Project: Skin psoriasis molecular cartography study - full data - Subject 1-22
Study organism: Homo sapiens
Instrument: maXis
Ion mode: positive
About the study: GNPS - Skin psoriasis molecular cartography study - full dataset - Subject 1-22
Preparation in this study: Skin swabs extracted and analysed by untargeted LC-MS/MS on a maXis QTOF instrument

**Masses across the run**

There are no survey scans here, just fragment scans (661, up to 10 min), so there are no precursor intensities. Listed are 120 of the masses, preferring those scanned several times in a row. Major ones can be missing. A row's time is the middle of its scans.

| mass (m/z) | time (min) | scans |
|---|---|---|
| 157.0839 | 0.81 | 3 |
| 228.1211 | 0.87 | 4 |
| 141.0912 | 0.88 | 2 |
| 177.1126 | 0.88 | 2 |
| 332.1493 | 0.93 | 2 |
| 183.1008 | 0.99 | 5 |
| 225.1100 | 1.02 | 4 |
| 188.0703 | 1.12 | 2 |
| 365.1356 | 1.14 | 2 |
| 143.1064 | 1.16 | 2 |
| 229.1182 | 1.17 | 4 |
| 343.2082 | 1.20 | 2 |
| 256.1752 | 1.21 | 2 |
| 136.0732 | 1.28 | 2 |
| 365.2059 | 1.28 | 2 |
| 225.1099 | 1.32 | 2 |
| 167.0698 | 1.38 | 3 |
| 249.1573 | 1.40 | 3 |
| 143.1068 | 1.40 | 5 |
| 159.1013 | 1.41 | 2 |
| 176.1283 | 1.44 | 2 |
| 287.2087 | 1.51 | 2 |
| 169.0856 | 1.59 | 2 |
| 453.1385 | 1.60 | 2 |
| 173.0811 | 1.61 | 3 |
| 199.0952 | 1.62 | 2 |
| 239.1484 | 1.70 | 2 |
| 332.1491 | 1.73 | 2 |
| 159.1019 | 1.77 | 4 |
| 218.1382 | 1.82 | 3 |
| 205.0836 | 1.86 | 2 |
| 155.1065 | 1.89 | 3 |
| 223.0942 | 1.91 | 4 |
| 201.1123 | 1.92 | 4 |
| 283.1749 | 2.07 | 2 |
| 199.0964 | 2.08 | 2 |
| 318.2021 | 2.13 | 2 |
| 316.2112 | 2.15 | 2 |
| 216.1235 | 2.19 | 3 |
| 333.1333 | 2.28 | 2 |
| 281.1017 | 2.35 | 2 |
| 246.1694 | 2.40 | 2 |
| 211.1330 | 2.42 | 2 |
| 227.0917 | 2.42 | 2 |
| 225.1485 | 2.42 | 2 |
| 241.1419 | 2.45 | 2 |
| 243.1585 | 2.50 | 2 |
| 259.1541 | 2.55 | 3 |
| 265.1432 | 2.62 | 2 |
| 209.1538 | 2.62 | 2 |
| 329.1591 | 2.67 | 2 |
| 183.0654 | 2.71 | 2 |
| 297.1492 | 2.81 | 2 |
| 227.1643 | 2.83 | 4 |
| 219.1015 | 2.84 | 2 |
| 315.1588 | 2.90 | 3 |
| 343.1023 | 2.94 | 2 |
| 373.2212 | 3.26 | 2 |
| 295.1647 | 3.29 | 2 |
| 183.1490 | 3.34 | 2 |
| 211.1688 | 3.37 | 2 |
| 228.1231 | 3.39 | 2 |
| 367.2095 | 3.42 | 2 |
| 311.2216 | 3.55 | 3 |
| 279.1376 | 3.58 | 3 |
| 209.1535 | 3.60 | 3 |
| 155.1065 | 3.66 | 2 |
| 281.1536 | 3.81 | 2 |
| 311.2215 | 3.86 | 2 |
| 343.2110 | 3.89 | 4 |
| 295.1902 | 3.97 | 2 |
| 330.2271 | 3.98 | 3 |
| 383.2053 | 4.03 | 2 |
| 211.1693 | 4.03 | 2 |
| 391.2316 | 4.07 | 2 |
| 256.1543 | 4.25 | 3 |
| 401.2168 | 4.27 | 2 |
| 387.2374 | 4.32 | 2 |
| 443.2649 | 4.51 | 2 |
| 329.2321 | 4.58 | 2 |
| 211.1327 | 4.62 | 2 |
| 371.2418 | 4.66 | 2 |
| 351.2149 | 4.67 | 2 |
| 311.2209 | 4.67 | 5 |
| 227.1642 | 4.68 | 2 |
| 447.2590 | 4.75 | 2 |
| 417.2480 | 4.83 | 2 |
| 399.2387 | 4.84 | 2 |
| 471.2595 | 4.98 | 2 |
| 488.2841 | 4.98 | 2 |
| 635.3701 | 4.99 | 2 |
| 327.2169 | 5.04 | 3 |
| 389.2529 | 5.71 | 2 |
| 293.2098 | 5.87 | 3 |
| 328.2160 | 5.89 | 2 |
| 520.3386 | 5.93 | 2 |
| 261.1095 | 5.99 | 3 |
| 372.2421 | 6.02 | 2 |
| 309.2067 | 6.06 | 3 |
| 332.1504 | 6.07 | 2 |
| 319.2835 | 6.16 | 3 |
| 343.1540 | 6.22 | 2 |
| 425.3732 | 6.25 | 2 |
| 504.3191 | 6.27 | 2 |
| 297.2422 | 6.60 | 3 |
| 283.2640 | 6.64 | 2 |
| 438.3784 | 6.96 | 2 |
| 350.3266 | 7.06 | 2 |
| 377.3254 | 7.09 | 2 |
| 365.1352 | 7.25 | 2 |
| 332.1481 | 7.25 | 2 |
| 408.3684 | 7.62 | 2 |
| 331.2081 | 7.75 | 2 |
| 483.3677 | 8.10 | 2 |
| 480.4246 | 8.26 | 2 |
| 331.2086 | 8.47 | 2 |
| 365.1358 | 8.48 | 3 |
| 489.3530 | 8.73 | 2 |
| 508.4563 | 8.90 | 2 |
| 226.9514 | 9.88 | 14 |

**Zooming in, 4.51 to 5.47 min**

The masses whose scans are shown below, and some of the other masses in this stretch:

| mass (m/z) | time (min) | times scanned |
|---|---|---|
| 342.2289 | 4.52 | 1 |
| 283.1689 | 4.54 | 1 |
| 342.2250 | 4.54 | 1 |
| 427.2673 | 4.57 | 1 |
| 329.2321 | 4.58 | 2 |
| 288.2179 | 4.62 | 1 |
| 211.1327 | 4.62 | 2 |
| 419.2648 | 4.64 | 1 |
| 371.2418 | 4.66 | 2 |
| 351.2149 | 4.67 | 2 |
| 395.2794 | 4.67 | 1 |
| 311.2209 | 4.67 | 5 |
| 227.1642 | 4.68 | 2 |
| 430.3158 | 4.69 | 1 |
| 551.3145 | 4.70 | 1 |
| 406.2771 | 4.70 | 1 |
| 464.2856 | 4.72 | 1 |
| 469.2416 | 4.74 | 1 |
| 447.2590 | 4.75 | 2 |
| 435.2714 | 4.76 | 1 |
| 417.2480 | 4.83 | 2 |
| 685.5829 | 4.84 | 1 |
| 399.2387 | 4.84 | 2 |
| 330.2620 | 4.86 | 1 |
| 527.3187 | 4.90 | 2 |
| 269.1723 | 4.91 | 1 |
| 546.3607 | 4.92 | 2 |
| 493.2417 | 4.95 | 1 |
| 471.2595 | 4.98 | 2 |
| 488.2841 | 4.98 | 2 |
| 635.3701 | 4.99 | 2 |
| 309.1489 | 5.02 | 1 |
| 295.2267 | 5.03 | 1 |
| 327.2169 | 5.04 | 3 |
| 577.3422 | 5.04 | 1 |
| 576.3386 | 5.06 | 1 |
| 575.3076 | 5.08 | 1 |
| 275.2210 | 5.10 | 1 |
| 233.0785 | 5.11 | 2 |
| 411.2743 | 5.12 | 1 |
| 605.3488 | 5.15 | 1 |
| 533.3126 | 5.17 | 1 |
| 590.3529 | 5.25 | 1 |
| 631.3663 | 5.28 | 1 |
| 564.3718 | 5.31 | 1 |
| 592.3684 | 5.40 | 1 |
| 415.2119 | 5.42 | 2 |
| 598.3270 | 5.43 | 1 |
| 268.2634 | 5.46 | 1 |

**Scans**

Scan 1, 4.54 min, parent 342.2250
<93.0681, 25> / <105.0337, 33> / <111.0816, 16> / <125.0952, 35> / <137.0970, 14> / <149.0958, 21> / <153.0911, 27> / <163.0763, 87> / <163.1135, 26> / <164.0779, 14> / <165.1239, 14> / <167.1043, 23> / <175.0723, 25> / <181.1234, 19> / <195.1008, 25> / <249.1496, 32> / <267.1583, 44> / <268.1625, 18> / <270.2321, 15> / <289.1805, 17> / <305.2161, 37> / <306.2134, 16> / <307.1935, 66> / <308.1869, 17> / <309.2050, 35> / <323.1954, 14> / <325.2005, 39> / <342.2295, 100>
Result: Ion formula C18H32NO5+; adduct and structure open. A better scan would help confirm this. Confidence 0.93.
Assigned peaks:
- 342.2295: C18H32NO5+ precursor
- 325.2005: C18H29O5+
- 308.1869: C17H26NO4+
- 289.1805: C18H25O3+
- 267.1583: C15H23O4+
- 249.1496: C15H21O3+
- 195.1008: C11H15O3+
- 181.1234: C11H17O2+
- 163.0763: C10H11O2+
- 153.0911: C9H13O2+
- 149.0958: C10H13O+
- 137.0970: C9H13O+
- 125.0952: C8H13O+
- 111.0816: C7H11O+
- 105.0337: C7H5O+

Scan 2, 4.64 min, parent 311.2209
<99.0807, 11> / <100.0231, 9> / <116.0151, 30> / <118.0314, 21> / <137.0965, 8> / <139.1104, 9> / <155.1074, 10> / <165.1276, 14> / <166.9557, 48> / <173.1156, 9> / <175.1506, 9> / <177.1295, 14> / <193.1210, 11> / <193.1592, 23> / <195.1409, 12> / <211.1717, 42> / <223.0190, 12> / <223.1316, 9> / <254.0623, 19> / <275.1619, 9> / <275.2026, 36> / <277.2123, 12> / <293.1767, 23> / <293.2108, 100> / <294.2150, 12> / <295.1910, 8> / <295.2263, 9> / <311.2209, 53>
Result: C18H31O4+; most likely C18H30O4 as [M+H]+. No structure assigned.

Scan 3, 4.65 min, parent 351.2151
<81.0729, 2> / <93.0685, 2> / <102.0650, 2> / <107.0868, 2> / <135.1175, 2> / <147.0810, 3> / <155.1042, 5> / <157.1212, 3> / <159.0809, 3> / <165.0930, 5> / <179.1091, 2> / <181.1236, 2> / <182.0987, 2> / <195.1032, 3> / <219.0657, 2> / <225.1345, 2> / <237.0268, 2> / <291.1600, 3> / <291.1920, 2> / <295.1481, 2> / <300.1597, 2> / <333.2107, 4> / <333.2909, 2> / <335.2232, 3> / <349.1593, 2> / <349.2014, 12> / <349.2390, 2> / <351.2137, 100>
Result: Best ion formula, uncertain: C20H31O5+.

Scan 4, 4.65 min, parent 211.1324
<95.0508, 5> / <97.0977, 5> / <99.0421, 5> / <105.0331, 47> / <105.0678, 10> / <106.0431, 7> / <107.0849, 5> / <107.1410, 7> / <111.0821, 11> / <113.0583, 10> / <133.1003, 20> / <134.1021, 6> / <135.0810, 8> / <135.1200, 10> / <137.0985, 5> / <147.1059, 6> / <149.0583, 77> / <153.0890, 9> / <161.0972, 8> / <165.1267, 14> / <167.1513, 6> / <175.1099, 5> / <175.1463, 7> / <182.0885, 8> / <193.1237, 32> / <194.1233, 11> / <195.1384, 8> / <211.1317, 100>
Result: Ion formula C12H19O3+; adduct and structure open. A better scan would help confirm this.

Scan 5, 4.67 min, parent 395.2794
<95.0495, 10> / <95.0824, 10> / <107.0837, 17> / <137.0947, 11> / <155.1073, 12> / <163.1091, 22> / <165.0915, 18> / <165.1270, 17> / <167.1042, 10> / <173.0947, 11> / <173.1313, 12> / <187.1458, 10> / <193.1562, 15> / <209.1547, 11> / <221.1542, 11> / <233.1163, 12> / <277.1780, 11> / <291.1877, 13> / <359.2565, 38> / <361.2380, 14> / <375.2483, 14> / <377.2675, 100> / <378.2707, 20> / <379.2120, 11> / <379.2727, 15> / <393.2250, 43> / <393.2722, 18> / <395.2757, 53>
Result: Best ion formula, uncertain: C23H39O5+. Confidence 0.84.
Assigned peaks:
- 377.2675: C23H37O4+
- 361.2380: C22H33O4+
- 359.2565: C23H35O3+
- 277.1780: C17H25O3+
- 221.1542: C14H21O2+
- 209.1547: C13H21O2+
- 173.1313: C13H17+
- 173.0947: C12H13O+
- 165.1270: C11H17O+
- 165.0915: C10H13O2+
- 155.1073: C9H15O2+
- 137.0947: C9H13O+
- 95.0495: C6H7O+

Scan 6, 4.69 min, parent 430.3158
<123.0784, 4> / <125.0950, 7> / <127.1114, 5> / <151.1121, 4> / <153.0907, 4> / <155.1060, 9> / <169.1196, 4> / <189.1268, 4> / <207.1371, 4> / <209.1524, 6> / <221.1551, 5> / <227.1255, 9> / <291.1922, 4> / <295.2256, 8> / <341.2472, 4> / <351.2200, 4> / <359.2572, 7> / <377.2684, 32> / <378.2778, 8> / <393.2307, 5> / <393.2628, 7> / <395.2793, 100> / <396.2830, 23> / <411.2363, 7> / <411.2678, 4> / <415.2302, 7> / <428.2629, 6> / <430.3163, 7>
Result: C23H44NO6+; most likely C23H40O6 as [M+NH4]+. No structure assigned. Confidence 0.91.
Assigned peaks:
- 430.3163: C23H44NO6+ precursor
- 395.2793: C23H39O5+
- 377.2684: C23H37O4+
- 359.2572: C23H35O3+
- 295.2256: C18H31O3+
- 221.1551: C14H21O2+
- 209.1524: C13H21O2+
- 189.1268: C13H17O+
- 155.1060: C9H15O2+
- 153.0907: C9H13O2+
- 151.1121: C10H15O+
- 127.1114: C8H15O+
- 125.0950: C8H13O+

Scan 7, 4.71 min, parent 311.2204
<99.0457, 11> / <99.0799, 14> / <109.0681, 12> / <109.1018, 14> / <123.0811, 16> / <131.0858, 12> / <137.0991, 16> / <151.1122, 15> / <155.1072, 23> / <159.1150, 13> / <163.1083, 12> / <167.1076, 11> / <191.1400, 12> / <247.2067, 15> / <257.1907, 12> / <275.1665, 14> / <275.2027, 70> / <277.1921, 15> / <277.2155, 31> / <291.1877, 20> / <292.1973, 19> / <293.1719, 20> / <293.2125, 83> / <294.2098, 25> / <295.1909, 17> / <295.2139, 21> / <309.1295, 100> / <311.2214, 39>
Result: C18H31O4+; most likely C18H30O4 as [M+H]+. No structure assigned.

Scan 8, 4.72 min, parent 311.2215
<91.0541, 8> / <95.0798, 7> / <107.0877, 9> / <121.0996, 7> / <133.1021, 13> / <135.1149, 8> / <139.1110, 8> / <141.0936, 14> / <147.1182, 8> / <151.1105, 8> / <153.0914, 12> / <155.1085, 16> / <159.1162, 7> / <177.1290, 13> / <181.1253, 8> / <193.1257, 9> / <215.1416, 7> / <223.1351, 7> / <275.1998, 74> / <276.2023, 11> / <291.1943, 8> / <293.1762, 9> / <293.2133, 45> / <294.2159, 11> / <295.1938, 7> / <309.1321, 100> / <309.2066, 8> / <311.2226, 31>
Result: C18H31O4+; most likely C18H30O4 as [M+H]+. No structure assigned.

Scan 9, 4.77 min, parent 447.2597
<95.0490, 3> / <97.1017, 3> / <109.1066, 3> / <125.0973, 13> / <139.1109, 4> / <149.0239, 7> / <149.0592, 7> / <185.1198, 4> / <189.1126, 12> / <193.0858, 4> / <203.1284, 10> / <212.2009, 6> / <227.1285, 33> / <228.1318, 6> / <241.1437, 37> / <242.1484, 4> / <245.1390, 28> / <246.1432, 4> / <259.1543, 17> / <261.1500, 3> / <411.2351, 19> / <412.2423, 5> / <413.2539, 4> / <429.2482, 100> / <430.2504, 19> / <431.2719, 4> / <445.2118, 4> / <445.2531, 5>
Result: Best ion formula, uncertain: C22H39O9+.
Assigned peaks:
- 429.2482: C22H37O8+
- 411.2351: C22H35O7+
- 259.1543: C13H23O5+
- 245.1390: C12H21O5+
- 241.1437: C13H21O4+
- 227.1285: C12H19O4+
- 203.1284: C10H19O4+
- 189.1126: C9H17O4+
- 149.0592: C9H9O2+
- 149.0239: C8H5O3+

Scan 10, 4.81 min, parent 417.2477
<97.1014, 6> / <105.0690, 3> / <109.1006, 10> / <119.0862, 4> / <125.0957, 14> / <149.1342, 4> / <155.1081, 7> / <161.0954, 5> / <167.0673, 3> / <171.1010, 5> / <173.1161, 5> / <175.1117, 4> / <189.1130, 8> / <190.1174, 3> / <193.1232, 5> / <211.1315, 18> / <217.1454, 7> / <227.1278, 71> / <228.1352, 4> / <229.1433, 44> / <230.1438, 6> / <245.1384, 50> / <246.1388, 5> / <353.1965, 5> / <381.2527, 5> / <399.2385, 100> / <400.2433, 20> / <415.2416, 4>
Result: Best ion formula, uncertain: C21H37O8+. This ion alone may not settle the call. Confidence 0.65.
Assigned peaks:
- 399.2385: C21H35O7+
- 353.1965: C19H29O6+
- 245.1384: C12H21O5+
- 229.1433: C12H21O4+
- 227.1278: C12H19O4+
- 211.1315: C12H19O3+
- 193.1232: C12H17O2+
- 189.1130: C9H17O4+
- 173.1161: C9H17O3+
- 171.1010: C9H15O3+
- 161.0954: C11H13O+
- 125.0957: C8H13O+
- 109.1006: C8H13+
- 97.1014: C7H13+

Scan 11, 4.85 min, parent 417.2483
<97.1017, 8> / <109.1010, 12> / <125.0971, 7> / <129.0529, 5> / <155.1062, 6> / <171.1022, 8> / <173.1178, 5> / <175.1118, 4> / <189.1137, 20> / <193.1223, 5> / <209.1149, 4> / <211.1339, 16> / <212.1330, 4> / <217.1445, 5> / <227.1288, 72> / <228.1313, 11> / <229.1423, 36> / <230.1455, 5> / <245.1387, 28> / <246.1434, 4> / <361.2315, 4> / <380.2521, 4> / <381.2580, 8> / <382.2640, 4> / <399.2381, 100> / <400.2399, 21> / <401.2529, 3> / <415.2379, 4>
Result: Best ion formula, uncertain: C21H37O8+. This ion alone may not settle the call. Confidence 0.74.
Assigned peaks:
- 399.2381: C21H35O7+
- 245.1387: C12H21O5+
- 229.1423: C12H21O4+
- 227.1288: C12H19O4+
- 217.1445: C11H21O4+
- 211.1339: C12H19O3+
- 193.1223: C12H17O2+
- 175.1118: C12H15O+
- 173.1178: C9H17O3+
- 171.1022: C9H15O3+
- 155.1062: C9H15O2+
- 125.0971: C8H13O+
- 109.1010: C8H13+
- 97.1017: C7H13+

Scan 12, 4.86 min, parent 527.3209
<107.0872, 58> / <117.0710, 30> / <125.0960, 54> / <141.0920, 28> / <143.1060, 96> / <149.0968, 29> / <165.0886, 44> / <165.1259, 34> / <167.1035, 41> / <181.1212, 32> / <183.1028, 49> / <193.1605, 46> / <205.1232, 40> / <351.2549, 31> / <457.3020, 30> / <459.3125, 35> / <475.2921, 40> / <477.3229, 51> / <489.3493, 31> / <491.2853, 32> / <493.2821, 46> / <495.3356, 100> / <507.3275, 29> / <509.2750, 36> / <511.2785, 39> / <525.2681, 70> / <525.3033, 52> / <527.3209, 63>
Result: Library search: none. No confident formula. Small ions: 149.0968 C10H13O+, 141.0920 C8H13O2+, 117.0710 C9H9+.

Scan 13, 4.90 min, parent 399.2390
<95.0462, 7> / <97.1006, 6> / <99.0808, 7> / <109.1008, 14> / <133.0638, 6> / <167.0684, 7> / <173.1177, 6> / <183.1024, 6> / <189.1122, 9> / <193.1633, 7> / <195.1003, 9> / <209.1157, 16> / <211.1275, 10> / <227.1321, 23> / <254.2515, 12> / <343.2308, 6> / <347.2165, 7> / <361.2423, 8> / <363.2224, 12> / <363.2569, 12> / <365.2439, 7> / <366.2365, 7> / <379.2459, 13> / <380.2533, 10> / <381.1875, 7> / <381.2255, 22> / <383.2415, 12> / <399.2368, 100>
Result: Best ion formula, uncertain: C21H35O7+. A better scan would help confirm this.

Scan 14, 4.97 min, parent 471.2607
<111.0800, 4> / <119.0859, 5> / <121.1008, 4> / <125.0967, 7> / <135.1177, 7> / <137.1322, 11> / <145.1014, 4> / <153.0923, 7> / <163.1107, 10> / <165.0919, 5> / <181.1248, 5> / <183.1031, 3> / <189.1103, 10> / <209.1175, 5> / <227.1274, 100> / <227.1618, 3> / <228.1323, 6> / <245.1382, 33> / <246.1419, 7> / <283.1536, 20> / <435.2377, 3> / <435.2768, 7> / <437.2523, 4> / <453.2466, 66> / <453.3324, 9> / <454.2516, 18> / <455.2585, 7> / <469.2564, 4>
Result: Best ion formula, uncertain: C24H39O9+. Confidence 0.61.
Assigned peaks:
- 453.2466: C24H37O8+
- 283.1536: C15H23O5+
- 245.1382: C12H21O5+
- 227.1274: C12H19O4+
- 209.1175: C12H17O3+
- 165.0919: C10H13O2+
- 163.1107: C11H15O+
- 137.1322: C10H17+
- 135.1177: C10H15+
- 125.0967: C8H13O+
- 121.1008: C9H13+
- 119.0859: C9H11+

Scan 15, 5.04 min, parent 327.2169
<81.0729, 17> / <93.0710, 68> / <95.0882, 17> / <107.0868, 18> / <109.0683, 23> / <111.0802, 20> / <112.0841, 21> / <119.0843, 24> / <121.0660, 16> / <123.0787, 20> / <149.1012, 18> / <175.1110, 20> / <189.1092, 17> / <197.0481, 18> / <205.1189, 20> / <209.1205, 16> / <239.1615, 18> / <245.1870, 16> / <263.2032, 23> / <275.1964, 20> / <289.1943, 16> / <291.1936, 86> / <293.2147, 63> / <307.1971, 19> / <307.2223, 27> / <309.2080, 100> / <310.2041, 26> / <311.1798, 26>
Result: Best ion formula, uncertain: C18H31O5+. Much of the strong signal is not assigned to this ion.

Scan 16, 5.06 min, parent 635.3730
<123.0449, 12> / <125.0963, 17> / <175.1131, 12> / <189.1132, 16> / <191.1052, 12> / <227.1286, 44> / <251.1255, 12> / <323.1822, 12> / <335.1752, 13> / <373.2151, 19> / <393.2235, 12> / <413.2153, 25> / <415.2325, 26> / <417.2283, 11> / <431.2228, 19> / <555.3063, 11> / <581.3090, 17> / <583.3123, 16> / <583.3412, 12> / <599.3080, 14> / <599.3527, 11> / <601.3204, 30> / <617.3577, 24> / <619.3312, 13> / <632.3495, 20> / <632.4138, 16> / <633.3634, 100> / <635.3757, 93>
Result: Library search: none. No confident formula. Mass differences fit 2 H2O to 599.3527. Small ions: 123.0449 C7H7O2+.

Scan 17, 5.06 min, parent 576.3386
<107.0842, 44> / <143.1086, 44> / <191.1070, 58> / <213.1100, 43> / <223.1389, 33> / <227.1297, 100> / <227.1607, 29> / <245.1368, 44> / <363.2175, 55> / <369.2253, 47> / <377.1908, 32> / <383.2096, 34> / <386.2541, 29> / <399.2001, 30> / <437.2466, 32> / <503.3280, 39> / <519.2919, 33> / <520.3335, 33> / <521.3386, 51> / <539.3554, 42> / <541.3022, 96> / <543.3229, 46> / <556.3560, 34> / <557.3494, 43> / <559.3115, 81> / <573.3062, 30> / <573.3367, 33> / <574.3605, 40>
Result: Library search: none. No confident formula. Mass differences fit NH3 to 559.3115, H2O + NH3 to 541.3022.

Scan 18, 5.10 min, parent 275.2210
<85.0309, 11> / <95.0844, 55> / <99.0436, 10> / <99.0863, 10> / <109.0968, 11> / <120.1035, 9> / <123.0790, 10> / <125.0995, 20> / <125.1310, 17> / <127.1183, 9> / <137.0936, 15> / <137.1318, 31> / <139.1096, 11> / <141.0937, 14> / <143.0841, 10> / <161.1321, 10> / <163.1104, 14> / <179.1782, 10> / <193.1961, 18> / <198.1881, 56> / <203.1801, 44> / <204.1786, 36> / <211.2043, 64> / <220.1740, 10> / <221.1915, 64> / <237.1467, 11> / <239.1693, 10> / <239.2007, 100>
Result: Ion formula C15H31O4+; adduct and structure open. Confidence 0.92.
Assigned peaks:
- 239.2007: C15H27O2+
- 221.1915: C15H25O+
- 211.2043: C14H27O+
- 203.1801: C15H23+
- 193.1961: C14H25+
- 179.1782: C13H23+
- 161.1321: C12H17+
- 137.1318: C10H17+
- 99.0436: C5H7O2+
- 95.0844: C7H11+

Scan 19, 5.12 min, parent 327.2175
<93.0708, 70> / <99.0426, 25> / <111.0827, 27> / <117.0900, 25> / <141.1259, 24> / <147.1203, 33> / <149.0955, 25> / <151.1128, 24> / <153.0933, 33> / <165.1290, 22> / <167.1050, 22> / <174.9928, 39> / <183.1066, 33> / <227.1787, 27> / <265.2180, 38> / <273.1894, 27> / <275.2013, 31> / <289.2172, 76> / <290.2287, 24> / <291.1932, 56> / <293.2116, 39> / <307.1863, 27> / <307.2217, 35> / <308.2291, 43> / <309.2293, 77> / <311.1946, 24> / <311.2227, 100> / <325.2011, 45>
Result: Best ion formula, uncertain: C18H31O5+. A better scan would help confirm this.

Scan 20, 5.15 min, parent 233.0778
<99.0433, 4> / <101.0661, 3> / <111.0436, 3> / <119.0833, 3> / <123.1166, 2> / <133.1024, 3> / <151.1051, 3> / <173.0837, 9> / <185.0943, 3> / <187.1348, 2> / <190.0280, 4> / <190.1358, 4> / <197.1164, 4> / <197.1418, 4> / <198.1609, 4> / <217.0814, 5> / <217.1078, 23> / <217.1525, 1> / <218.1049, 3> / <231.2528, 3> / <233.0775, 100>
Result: Best ion formula, uncertain: C11H14NaO4+. A better scan would help confirm this.

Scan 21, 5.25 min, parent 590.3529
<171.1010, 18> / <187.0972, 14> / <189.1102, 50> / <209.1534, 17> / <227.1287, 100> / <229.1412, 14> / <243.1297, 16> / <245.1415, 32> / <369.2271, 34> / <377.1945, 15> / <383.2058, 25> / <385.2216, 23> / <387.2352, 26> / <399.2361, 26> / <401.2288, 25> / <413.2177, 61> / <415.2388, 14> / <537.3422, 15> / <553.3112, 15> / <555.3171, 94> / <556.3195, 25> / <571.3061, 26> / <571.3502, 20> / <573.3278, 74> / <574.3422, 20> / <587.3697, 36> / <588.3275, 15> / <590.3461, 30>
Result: Ion formula C29H52NO11+; adduct and structure open. Confidence 0.94.
Assigned peaks:
- 590.3461: C29H52NO11+ precursor
- 573.3278: C29H49O11+
- 555.3171: C29H47O10+
- 413.2177: C21H33O8+
- 399.2361: C21H35O7+
- 387.2352: C20H35O7+
- 385.2216: C20H33O7+
- 383.2058: C20H31O7+
- 369.2271: C20H33O6+
- 245.1415: C15H19NO2+•
- 227.1287: C12H19O4+
- 209.1534: C13H21O2+
- 187.0972: C9H15O4+
- 171.1010: C9H15O3+

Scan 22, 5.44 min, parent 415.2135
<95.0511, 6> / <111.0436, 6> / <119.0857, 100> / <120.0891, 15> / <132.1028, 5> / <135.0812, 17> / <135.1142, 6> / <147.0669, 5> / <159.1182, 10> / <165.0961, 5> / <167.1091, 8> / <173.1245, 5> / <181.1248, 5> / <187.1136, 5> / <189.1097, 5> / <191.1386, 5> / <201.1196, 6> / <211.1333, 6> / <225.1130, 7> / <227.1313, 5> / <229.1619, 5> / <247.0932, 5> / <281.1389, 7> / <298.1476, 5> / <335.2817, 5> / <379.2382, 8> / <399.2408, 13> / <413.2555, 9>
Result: C24H31O6+; most likely C24H30O6 as [M+H]+. No structure assigned. A better scan would help confirm this. Confidence 0.75.
Assigned peaks:
- 281.1389: C15H21O5+
- 225.1130: C12H17O4+
- 211.1333: C12H19O3+
- 135.0812: C9H11O+
- 119.0857: C9H11+
- 111.0436: C6H7O2+

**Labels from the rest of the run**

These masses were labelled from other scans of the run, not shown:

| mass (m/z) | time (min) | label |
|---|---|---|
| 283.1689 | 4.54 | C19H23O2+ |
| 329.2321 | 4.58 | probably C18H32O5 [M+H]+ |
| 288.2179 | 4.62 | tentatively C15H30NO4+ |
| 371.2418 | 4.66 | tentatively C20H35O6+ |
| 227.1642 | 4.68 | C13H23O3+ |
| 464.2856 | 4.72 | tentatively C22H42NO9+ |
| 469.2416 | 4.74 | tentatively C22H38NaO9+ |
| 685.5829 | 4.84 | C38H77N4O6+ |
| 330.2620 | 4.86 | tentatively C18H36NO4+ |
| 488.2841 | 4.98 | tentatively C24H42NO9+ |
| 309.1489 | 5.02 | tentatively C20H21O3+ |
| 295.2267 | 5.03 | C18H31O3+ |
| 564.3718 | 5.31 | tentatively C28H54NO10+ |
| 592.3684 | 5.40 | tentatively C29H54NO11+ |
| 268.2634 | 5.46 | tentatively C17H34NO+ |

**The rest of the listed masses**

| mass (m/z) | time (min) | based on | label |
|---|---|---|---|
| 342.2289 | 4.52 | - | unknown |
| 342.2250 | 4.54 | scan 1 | probably C18H32NO5+ |
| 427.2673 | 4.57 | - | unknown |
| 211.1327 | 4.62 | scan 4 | probably C12H19O3+ |
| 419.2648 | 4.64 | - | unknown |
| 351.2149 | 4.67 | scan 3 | tentatively C20H31O5+ |
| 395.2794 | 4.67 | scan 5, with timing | probably [M+H-H2O]+ of the molecule that gives 430.3158 (C23H40O6) |
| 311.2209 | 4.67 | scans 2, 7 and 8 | probably C18H30O4 [M+H]+ |
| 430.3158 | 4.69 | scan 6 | probably C23H40O6 [M+NH4]+ |
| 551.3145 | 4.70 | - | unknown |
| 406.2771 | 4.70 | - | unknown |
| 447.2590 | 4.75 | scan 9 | tentatively C22H39O9+ |
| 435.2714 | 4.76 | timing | probably [M+Na]+ of the molecule that gives 430.3158 (C23H40O6) |
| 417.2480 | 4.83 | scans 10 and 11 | tentatively C21H37O8+ |
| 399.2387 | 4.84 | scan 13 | tentatively C21H35O7+ |
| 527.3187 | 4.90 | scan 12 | unknown |
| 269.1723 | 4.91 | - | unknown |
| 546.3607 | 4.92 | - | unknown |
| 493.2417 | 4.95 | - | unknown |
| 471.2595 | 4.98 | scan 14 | tentatively C24H39O9+ |
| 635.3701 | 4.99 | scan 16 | unknown |
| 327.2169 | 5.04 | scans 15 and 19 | tentatively C18H31O5+ (the spectrum may be mixed) |
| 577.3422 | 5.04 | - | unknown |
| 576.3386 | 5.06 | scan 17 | unknown |
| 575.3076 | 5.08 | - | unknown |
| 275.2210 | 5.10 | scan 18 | C15H31O4+ |
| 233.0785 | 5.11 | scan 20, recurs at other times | tentatively C11H14NaO4+ (perhaps background, or a peak's tail) |
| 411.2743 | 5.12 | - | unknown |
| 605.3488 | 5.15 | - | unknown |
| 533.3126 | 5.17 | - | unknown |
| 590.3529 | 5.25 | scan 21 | C29H52NO11+ |
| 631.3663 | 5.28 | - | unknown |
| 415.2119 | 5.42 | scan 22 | probably C24H30O6 [M+H]+ |
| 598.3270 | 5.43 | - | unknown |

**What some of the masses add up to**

- At 4.69 min, 3 masses probably come from one molecule, C23H40O6: 430.3158 [M+NH4]+, 435.2714 [M+Na]+ and 395.2794 [M+H-H2O]+.